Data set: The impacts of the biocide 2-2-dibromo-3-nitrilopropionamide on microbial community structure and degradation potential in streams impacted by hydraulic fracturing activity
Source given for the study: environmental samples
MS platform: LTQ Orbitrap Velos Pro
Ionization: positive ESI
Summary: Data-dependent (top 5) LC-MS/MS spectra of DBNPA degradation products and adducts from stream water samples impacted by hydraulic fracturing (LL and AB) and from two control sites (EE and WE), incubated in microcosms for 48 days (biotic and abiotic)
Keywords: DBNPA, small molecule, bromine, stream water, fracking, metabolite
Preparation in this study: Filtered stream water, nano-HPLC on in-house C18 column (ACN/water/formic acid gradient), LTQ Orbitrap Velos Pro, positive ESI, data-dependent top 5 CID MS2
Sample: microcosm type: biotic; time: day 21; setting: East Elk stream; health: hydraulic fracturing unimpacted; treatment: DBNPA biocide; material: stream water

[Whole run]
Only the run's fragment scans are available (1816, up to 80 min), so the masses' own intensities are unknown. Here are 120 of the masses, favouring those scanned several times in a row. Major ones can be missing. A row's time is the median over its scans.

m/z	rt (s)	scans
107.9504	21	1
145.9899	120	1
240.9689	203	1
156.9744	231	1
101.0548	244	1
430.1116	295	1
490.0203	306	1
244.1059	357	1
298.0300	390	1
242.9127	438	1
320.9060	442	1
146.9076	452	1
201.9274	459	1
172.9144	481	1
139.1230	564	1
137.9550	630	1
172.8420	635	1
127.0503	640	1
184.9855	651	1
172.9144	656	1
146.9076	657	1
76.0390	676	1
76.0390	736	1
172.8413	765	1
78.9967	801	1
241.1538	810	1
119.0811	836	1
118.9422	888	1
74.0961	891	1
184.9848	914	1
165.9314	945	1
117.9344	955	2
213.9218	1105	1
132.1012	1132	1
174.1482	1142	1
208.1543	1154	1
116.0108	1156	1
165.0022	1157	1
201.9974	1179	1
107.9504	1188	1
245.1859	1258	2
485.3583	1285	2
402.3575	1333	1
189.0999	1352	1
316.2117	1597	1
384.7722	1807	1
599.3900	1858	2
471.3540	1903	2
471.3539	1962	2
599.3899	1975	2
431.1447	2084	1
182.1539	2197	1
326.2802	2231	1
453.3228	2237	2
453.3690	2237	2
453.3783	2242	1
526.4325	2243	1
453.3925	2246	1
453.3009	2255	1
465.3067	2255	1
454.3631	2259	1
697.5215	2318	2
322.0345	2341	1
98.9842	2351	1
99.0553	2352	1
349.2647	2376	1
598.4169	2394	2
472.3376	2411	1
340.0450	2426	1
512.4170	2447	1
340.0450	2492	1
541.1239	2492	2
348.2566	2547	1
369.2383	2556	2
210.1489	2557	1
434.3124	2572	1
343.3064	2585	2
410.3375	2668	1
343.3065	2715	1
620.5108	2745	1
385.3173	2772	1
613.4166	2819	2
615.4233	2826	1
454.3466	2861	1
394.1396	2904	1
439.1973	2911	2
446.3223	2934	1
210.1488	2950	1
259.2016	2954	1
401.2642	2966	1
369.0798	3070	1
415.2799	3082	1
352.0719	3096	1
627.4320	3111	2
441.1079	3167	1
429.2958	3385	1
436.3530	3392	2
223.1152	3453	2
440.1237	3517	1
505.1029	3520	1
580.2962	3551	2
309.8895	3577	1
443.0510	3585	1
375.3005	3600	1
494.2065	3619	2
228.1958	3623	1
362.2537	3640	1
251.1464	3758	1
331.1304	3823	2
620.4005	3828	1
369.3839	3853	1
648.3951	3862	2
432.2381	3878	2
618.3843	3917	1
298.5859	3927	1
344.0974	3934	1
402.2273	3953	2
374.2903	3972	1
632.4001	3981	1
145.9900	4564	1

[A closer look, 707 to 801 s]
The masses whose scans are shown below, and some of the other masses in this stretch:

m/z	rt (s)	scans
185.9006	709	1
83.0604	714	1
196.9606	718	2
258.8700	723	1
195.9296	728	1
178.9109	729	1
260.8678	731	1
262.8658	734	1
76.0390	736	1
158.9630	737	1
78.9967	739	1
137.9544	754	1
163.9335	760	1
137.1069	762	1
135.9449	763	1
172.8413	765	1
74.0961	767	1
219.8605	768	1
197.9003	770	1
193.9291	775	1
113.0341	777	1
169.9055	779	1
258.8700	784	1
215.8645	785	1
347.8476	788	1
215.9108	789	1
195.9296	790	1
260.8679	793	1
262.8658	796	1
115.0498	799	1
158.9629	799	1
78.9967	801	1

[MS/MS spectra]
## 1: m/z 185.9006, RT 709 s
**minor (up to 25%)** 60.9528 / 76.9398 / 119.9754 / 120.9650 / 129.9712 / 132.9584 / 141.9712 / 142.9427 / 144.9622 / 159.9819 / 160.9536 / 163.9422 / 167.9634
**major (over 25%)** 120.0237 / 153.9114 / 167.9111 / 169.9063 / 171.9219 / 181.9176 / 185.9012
Reads as inorganic or metal-containing ion.

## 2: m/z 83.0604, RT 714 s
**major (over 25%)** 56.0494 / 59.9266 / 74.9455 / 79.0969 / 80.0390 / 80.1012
Likely formula C4H6N2 ([M+H]+, ion C4H7N2+). Some main peaks are unassigned, so the spectrum may be mixed.

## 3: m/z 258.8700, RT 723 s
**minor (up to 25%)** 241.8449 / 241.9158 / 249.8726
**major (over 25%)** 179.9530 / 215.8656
Reads as inorganic or metal-containing ion.

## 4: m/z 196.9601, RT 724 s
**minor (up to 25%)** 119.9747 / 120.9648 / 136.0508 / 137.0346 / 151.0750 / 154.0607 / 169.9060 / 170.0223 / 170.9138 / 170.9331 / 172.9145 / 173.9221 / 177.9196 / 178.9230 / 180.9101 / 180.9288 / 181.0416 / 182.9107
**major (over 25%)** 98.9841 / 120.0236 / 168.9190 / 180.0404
Losses from the precursor: H3PO4 to 98.9841.

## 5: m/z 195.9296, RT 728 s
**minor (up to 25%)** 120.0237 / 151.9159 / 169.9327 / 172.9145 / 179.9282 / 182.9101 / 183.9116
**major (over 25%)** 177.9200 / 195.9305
Reads as inorganic or metal-containing ion.

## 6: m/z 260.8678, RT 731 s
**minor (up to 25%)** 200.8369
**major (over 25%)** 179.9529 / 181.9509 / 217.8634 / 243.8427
Reads as inorganic or metal-containing ion.

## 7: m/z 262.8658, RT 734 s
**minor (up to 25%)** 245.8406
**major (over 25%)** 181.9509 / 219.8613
Reads as inorganic or metal-containing ion.

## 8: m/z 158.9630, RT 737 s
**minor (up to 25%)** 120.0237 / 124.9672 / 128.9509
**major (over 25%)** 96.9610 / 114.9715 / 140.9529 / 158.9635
Reads as salt cluster ion.

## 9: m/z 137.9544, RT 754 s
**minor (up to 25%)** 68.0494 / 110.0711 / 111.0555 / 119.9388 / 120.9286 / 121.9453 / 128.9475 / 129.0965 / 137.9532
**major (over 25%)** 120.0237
Best ion formula, uncertain: C2H5BrNO+. Some main peaks are unassigned, so the spectrum may be mixed.

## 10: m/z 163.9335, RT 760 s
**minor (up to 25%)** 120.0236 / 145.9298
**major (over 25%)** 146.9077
Best ion formula, uncertain: C3H3BrNO2+.
Annotated peaks: 146.9077 = C3BrO2+ loss of NH3

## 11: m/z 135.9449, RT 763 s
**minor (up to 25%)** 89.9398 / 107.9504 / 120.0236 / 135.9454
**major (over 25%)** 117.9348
Reads as inorganic or metal-containing ion.

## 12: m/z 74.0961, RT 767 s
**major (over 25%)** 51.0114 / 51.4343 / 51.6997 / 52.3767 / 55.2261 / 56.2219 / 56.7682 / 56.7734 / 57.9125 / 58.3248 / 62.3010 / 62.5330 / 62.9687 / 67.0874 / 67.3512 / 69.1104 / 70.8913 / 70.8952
Best ion formula, uncertain: C4H12N+. Some main peaks are unassigned, so the spectrum may be mixed.

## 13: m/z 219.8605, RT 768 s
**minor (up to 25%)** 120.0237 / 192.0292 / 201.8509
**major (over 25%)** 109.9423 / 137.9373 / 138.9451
Reads as inorganic or metal-containing ion.

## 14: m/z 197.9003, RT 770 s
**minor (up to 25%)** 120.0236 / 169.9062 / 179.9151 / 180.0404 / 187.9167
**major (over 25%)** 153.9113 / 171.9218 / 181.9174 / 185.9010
Reads as inorganic or metal-containing ion.

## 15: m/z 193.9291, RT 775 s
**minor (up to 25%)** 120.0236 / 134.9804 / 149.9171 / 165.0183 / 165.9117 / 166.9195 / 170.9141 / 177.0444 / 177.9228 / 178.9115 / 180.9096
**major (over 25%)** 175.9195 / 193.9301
Reads as inorganic or metal-containing ion.

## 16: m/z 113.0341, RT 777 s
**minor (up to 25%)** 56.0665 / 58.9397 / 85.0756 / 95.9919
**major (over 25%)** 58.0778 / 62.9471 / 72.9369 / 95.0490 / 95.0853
Best ion formula, uncertain: C4H5N2O2+. Some main peaks are unassigned, so the spectrum may be mixed.

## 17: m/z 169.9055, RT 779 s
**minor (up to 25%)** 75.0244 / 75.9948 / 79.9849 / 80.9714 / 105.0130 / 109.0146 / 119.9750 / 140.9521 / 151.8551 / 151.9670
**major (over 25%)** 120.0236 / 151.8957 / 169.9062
Reads as inorganic or metal-containing ion.

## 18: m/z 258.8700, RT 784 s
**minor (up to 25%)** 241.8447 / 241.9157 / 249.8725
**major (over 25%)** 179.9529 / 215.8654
Reads as inorganic or metal-containing ion.

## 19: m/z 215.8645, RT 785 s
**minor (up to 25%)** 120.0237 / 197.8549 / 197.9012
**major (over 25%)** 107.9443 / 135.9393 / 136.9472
Reads as inorganic or metal-containing ion.

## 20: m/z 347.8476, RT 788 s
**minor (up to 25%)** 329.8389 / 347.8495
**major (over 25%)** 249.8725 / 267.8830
Reads as inorganic or metal-containing ion.

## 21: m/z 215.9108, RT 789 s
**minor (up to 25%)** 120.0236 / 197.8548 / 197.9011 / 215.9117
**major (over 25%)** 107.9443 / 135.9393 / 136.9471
Reads as inorganic or metal-containing ion.

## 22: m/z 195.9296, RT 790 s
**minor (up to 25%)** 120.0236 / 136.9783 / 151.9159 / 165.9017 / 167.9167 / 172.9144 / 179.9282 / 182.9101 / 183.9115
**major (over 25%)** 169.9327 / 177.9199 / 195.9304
Reads as inorganic or metal-containing ion.

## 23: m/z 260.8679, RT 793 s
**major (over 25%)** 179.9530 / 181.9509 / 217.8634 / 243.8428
Reads as inorganic or metal-containing ion.

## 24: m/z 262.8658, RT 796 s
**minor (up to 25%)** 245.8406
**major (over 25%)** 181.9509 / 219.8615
Reads as inorganic or metal-containing ion.

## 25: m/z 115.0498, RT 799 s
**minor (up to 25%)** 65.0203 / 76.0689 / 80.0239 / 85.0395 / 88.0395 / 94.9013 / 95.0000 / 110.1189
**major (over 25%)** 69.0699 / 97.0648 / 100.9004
Best ion formula, uncertain: C4H7N2O2+. Some main peaks are unassigned, so the spectrum may be mixed.

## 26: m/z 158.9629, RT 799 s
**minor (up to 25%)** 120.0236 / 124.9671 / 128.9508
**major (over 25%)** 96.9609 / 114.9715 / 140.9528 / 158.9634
Reads as salt cluster ion.

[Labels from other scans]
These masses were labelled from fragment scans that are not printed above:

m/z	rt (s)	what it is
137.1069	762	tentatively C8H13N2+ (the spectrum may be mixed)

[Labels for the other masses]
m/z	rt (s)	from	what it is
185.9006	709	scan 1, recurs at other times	probably an inorganic or metal-containing ion (perhaps background, or a peak's tail)
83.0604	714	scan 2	probably C4H6N2 [M+H]+ (the spectrum may be mixed)
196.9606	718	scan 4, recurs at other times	not assigned (perhaps background, or a peak's tail)
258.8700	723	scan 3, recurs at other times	probably an inorganic or metal-containing ion (perhaps background, or a peak's tail)
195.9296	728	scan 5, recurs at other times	probably an inorganic or metal-containing ion (perhaps background, or a peak's tail)
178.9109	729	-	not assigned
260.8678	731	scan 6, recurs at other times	probably an inorganic or metal-containing ion (perhaps background, or a peak's tail)
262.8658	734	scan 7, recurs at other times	probably an inorganic or metal-containing ion (perhaps background, or a peak's tail)
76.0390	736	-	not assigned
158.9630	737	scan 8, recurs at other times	probably a salt cluster ion (perhaps background, or a peak's tail)
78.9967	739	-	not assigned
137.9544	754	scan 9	tentatively C2H5BrNO+ (the spectrum may be mixed)
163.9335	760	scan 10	tentatively C3H3BrNO2+
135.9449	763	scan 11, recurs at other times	probably an inorganic or metal-containing ion (perhaps background, or a peak's tail)
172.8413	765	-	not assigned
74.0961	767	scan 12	tentatively C4H12N+ (the spectrum may be mixed)
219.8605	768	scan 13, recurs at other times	probably an inorganic or metal-containing ion (perhaps background, or a peak's tail)
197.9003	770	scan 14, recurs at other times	probably an inorganic or metal-containing ion (perhaps background, or a peak's tail)
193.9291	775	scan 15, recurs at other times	probably an inorganic or metal-containing ion (perhaps background, or a peak's tail)
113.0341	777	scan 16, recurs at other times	tentatively C4H5N2O2+ (the spectrum may be mixed) (perhaps background, or a peak's tail)
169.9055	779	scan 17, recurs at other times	probably an inorganic or metal-containing ion (perhaps background, or a peak's tail)
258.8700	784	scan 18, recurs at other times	probably an inorganic or metal-containing ion (perhaps background, or a peak's tail)
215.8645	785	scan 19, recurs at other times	probably an inorganic or metal-containing ion (perhaps background, or a peak's tail)
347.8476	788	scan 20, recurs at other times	probably an inorganic or metal-containing ion (perhaps background, or a peak's tail)
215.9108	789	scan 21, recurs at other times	probably an inorganic or metal-containing ion (perhaps background, or a peak's tail)
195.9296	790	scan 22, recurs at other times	probably an inorganic or metal-containing ion (perhaps background, or a peak's tail)
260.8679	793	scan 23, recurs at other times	probably an inorganic or metal-containing ion (perhaps background, or a peak's tail)
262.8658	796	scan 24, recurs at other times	probably an inorganic or metal-containing ion (perhaps background, or a peak's tail)
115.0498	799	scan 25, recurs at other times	tentatively C4H7N2O2+ (the spectrum may be mixed) (perhaps background, or a peak's tail)
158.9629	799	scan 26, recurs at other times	probably a salt cluster ion (perhaps background, or a peak's tail)
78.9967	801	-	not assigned